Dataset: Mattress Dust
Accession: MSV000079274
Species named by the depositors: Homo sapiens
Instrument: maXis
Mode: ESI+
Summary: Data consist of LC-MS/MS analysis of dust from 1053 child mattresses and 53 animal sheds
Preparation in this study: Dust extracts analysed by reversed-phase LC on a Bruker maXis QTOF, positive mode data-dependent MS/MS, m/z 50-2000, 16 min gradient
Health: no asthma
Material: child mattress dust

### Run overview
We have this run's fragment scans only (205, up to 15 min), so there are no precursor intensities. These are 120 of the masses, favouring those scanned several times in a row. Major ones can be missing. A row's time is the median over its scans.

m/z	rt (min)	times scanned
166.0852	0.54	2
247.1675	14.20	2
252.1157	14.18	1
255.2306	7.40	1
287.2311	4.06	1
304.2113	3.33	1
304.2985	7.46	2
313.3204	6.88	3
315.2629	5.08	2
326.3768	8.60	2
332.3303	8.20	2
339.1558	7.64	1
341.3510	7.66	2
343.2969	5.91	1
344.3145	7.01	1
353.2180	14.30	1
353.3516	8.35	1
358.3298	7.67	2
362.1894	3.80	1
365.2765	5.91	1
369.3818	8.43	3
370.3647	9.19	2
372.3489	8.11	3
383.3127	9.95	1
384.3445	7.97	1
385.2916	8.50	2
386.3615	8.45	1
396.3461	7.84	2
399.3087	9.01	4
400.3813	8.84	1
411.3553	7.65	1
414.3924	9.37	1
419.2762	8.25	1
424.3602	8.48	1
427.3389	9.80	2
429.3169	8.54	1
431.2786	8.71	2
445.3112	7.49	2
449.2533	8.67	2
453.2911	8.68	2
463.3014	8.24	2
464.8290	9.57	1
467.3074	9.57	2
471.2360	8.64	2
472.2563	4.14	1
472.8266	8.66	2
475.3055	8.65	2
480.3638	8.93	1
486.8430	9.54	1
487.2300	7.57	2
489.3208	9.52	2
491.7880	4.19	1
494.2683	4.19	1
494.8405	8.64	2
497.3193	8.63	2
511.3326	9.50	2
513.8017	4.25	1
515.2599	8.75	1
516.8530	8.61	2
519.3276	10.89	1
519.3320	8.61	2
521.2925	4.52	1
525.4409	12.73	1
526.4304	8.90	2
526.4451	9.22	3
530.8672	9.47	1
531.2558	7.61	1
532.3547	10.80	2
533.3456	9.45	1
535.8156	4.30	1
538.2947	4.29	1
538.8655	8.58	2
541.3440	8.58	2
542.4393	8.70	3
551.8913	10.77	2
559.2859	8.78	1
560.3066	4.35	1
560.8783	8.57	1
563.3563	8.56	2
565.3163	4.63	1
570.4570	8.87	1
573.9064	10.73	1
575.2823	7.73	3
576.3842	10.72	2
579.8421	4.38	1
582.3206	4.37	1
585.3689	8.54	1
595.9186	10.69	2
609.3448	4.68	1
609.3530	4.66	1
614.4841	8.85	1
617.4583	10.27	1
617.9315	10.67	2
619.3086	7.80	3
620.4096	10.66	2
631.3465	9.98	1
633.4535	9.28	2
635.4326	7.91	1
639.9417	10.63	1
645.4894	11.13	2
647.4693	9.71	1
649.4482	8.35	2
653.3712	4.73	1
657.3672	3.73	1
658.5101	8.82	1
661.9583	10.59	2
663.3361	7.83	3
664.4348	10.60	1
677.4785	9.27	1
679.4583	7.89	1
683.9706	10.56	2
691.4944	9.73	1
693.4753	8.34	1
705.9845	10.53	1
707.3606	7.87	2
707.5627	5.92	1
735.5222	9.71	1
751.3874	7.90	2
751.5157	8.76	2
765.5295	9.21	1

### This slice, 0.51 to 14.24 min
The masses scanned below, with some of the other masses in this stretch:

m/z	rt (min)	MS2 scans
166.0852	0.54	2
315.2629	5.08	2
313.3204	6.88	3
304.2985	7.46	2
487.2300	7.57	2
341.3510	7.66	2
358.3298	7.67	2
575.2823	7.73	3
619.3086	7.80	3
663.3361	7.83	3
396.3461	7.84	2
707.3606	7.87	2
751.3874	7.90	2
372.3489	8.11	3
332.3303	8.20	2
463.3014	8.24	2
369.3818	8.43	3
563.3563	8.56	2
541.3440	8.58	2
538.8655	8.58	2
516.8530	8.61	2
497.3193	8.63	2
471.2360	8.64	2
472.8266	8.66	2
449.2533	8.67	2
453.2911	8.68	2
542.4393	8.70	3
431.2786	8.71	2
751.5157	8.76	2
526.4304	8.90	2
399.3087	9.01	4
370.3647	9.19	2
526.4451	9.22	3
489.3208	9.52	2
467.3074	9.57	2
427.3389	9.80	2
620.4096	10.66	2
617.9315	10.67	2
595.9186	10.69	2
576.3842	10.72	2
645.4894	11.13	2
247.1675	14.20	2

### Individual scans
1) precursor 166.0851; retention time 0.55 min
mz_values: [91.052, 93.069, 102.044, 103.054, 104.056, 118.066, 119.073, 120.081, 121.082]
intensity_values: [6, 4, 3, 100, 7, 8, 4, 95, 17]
Tentatively Phenylalanine, NC(Cc1ccccc1)C(=O)O (C9H11NO2, [M+H]+).
Fragment ions:
- 120.081 C8H10N+ (loss of CH2O2)
- 118.066 C8H8N+ (loss of CH4O2)
- 103.054 C8H7+ (loss of CH5NO2)
- 93.069 C7H9+ (loss of C2H3NO2)
- 91.052 C7H7+ (loss of C2H5NO2)
Structure candidates for C9H11NO2 [M+H]+, most likely first:
- 0.67 Phenylalanine, NC(Cc1ccccc1)C(=O)O
- 0.33 something else

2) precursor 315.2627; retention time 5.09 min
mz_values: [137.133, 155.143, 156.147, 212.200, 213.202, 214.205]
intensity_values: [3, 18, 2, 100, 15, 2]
Tentatively 2-[3-(decanoylamino)propyl-dimethylazaniumyl]acetate, CCCCCCCCCC(=O)NCCC[N+](C)(C)CC(=O)[O-] (C17H34N2O3, [M+H]+).
Fragment ions:
- 212.200 C13H26NO+
- 155.143 C10H19O+
Structure candidates for C17H34N2O3 [M+H]+, most likely first:
- 0.54 2-[3-(decanoylamino)propyl-dimethylazaniumyl]acetate, CCCCCCCCCC(=O)NCCC[N+](C)(C)CC(=O)[O-]
- 0.46 something else

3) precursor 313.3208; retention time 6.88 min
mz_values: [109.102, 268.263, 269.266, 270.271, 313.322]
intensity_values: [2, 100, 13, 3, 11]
Likely N-[3-(dimethylamino)propyl]tetradecanamide, CCCCCCCCCCCCCC(=O)NCCCN(C)C or a close isomer (C19H40N2O, [M+H]+). Class: Fatty Acyls.
Fragment ions:
- 313.322 C19H41N2O+ (precursor)
- 268.263 C17H34NO+ (loss of C2H7N)

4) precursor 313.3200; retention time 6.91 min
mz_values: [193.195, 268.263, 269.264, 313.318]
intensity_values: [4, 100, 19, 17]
Best ion formula, uncertain: C19H41N2O+.
Fragment ions:
- 313.318 C19H41N2O+ (precursor)
- 268.263 C17H34NO+ (loss of C2H7N)
Structure candidates for C19H40N2O [M+H]+, most likely first:
- 0.42 N-[3-(dimethylamino)propyl]tetradecanamide, CCCCCCCCCCCCCC(=O)NCCCN(C)C
- 0.58 something else

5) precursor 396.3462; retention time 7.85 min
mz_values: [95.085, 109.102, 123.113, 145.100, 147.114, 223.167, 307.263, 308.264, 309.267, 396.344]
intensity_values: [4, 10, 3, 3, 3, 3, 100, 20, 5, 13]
Best ion formula, uncertain: C24H46NO3+.
Fragment ions:
- 396.344 C24H46NO3+ (precursor)
- 307.263 C20H35O2+ (loss of C4H11NO)
- 109.102 C8H13+
Structure candidates for C24H46NO3 [M]+, most likely first:
- 0.16 CCCCCC=CCC=CCCCCCCCC(=O)OCC[N+](C)(C)CCO (in silico)
- 0.84 something else

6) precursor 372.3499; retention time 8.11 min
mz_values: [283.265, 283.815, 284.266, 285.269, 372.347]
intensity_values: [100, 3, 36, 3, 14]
[M]+ of C22H46NO3; a weak lead is 2-hexadecanoyloxyethyl-(2-hydroxyethyl)-dimethylazanium, CCCCCCCCCCCCCCCC(=O)OCC[N+](C)(C)CCO or something close to it. Class: Organonitrogen compounds.
Fragment ions:
- 372.347 C22H46NO3+ (precursor)
- 283.265 C18H35O2+ (loss of C4H11NO)

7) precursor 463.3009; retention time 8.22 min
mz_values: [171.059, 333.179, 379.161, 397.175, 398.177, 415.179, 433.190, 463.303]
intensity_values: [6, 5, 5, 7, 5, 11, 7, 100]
Best ion formula, uncertain: C25H44NaO6+. Another ion of the same compound would help confirm this.

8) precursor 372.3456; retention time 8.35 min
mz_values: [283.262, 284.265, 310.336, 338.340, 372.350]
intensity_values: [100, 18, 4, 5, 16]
Best ion formula, uncertain: C22H46NO3+.
Fragment ions:
- 372.350 C22H46NO3+ (precursor)
- 283.262 C18H35O2+ (loss of C4H11NO)

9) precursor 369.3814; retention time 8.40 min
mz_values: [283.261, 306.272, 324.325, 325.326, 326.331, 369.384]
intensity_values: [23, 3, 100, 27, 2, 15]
Likely Stearamidopropyl dimethylamine, CCCCCCCCCCCCCCCCCC(=O)NCCCN(C)C or a close isomer (C23H48N2O, [M+H]+). Class: Fatty Acyls.
Fragment ions:
- 369.384 C23H49N2O+ (precursor)
- 324.325 C21H42NO+ (loss of C2H7N)

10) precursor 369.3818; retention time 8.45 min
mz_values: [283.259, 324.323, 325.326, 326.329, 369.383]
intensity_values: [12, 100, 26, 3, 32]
Likely Stearamidopropyl dimethylamine, CCCCCCCCCCCCCCCCCC(=O)NCCCN(C)C or a close isomer (C23H48N2O, [M+H]+). Class: Fatty Acyls.
Fragment ions:
- 369.383 C23H49N2O+ (precursor)
- 324.323 C21H42NO+ (loss of C2H7N)

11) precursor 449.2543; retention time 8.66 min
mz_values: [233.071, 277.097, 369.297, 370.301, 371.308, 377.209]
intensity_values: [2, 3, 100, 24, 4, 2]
Likely 2-[2-(2-tetradecoxyethoxy)ethoxy]ethyl hydrogen sulfate, CCCCCCCCCCCCCCOCCOCCOCCOS(=O)(=O)O or a close isomer (C20H42O7S, [M+Na]+). Class: Organic sulfuric acids and derivatives.
Fragment ions:
- 369.297 C20H42NaO4+ (loss of SO3)

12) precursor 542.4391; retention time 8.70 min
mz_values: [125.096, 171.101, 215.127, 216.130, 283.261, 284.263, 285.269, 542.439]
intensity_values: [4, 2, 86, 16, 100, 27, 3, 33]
Best ion formula, uncertain: C31H60NO6+.
Fragment ions:
- 542.439 C31H60NO6+ (precursor)
- 283.261 C18H35O2+
- 215.127 C11H19O4+
- 125.096 C8H13O+
Structure candidates for C31H60NO6 [M]+, most likely first:
- 0.15 CCCCCCCCCCCCCCCC(=O)OCC[N+](C)(C)CCOC(=O)CCCCCCCC(=O)O (in silico)
- 0.85 something else

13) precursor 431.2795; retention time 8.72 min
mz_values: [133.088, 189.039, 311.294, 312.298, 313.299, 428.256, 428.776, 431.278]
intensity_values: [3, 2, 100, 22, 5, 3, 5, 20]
Composition C26H39O5+; not identified further. This scan alone may not settle the call.

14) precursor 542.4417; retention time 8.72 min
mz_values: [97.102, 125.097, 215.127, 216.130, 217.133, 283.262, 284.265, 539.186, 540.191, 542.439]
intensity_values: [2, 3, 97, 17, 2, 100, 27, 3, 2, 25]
Best ion formula, uncertain: C31H60NO6+.
Fragment ions:
- 542.439 C31H60NO6+ (precursor)
- 283.262 C18H35O2+
- 215.127 C11H19O4+
Structure candidates for C31H60NO6 [M]+, most likely first:
- 0.15 CCCCCCCCCCCCCCCC(=O)OCC[N+](C)(C)CCOC(=O)CCCCCCCC(=O)O (in silico)
- 0.85 something else

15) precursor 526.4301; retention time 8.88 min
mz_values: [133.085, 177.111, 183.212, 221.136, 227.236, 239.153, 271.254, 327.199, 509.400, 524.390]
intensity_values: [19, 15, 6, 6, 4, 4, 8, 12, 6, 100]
Ion C27H60NO8+, likely [M+NH4]+ of C27H56O8; structure open. Some main peaks are unassigned, so the spectrum may be mixed.

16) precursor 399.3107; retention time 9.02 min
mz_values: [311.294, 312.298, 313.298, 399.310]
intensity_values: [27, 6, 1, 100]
[M+Na]+ of C21H44O5; a weak lead is 2-[2-[2-(2-tridecan-7-yloxyethoxy)ethoxy]ethoxy]ethanol, CCCCCCC(CCCCCC)OCCOCCOCCOCCO or something close to it. Class: Organooxygen compounds. Another ion of the same compound would help confirm this.
Fragment ions:
- 399.310 C21H44NaO5+ (precursor)
- 311.294 C20H39O2+

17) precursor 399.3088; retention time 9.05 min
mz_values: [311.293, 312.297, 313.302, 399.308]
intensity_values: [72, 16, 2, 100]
[M+Na]+ of C21H44O5; a weak lead is 2-[2-[2-(2-tridecan-7-yloxyethoxy)ethoxy]ethoxy]ethanol, CCCCCCC(CCCCCC)OCCOCCOCCOCCO or something close to it. Class: Organooxygen compounds. Another ion of the same compound would help confirm this.
Fragment ions:
- 399.308 C21H44NaO5+ (precursor)
- 311.293 C20H39O2+

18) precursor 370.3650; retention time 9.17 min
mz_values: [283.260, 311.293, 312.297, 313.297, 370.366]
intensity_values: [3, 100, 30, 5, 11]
Likely Choline stearate, CCCCCCCCCCCCCCCCCC(=O)OCC[N+](C)(C)C or a close isomer (C23H48NO2, [M]+). Class: Organonitrogen compounds.
Fragment ions:
- 370.366 C23H48NO2+ (precursor)
- 311.293 C20H39O2+ (loss of C3H9N)

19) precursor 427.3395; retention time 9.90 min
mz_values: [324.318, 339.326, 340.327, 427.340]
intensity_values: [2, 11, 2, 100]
[M+Na]+ of C23H48O5; a weak lead is 2-[2-[2-(2-pentadecoxyethoxy)ethoxy]ethoxy]ethanol, CCCCCCCCCCCCCCCOCCOCCOCCOCCO or something close to it. Class: Organooxygen compounds. Another ion of the same compound would help confirm this.
Fragment ions:
- 427.340 C23H48NaO5+ (precursor)
- 339.326 C22H43O2+

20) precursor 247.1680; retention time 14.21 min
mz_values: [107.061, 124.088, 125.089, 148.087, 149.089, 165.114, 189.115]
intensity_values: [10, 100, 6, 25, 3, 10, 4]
Best ion formula, uncertain: C12H19N6+.
Fragment ions:
- 165.114 C8H13N4+ (loss of C4H6N2)
- 148.087 C8H10N3+ (loss of C4H9N3)
- 124.088 C6H10N3+
- 107.061 C6H7N2+

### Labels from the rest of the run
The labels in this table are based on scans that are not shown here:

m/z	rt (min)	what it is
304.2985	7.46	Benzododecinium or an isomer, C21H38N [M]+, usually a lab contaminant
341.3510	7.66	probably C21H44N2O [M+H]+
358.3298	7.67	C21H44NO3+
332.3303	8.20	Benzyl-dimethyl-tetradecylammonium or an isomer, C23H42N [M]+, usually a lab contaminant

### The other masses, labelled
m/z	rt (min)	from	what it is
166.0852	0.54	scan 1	tentatively Phenylalanine, C9H11NO2 [M+H]+
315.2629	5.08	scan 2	tentatively 2-[3-(decanoylamino)propyl-dimethylazaniumyl]acetate, C17H34N2O3 [M+H]+, usually a lab contaminant
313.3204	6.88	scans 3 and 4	likely N-[3-(dimethylamino)propyl]tetradecanamide or an isomer, C19H40N2O [M+H]+, usually a lab contaminant
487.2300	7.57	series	probably a PEG-type polymer or detergent, one of a series with steps of C2H4O
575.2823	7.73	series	probably a PEG-type polymer or detergent, one of a series with steps of C2H4O
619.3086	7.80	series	probably a PEG-type polymer or detergent, one of a series with steps of C2H4O
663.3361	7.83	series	probably a PEG-type polymer or detergent, one of a series with steps of C2H4O
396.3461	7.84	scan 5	tentatively C24H46NO3+
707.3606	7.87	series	probably a PEG-type polymer or detergent, one of a series with steps of C2H4O
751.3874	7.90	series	probably a PEG-type polymer or detergent, one of a series with steps of C2H4O
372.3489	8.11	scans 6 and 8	tentatively 2-hexadecanoyloxyethyl-(2-hydroxyethyl)-dimethylazanium or an isomer, C22H46NO3 [M]+
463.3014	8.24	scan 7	tentatively C25H44NaO6+
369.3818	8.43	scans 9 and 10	likely Stearamidopropyl dimethylamine or an isomer, C23H48N2O [M+H]+, usually a lab contaminant
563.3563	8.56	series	probably a PEG-type polymer or detergent, one of a series with steps of C2H4O
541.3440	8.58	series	probably a PEG-type polymer or detergent, one of a series with steps of C2H4O
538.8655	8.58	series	probably a PEG-type polymer or detergent, one of a series with steps of C2H4O
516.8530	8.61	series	probably a PEG-type polymer or detergent, one of a series with steps of C2H4O
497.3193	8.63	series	probably a PEG-type polymer or detergent, one of a series with steps of C2H4O
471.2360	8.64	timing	probably [M+2Na-H]+ of the molecule that gives 449.2533 (C20H42O7S), usually a lab contaminant
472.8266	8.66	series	probably a PEG-type polymer or detergent, one of a series with steps of C2H4O
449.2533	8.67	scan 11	likely 2-[2-(2-tetradecoxyethoxy)ethoxy]ethyl hydrogen sulfate or an isomer, C20H42O7S [M+Na]+, usually a lab contaminant
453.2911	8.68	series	probably a PEG-type polymer or detergent, one of a series with steps of C2H4O
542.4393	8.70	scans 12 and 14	tentatively C31H60NO6+
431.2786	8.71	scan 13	probably C26H39O5+, in a PEG-type series, so probably a contaminant
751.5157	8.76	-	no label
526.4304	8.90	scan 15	probably C27H56O8 [M+NH4]+ (the spectrum may be mixed)
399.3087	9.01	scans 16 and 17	tentatively 2-[2-[2-(2-tridecan-7-yloxyethoxy)ethoxy]ethoxy]ethanol or an isomer, C21H44O5 [M+Na]+, usually a lab contaminant
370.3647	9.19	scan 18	likely Choline stearate or an isomer, C23H48NO2 [M]+
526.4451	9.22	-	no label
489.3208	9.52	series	probably a PEG-type polymer or detergent, one of a series with steps of C2H4O
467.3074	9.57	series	probably a PEG-type polymer or detergent, one of a series with steps of C2H4O
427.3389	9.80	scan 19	tentatively 2-[2-[2-(2-pentadecoxyethoxy)ethoxy]ethoxy]ethanol or an isomer, C23H48O5 [M+Na]+, usually a lab contaminant
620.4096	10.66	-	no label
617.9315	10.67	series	probably a PEG-type polymer or detergent, one of a series with steps of C2H4O
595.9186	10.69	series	probably a PEG-type polymer or detergent, one of a series with steps of C2H4O
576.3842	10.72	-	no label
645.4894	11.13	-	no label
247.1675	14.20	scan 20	tentatively C12H19N6+

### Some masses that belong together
- At 8.67 min, 2 masses probably come from one molecule, likely 2-[2-(2-tetradecoxyethoxy)ethoxy]ethyl hydrogen sulfate or an isomer (C20H42O7S), usually a lab contaminant: 449.2533 [M+Na]+ and 471.2360 [M+2Na-H]+.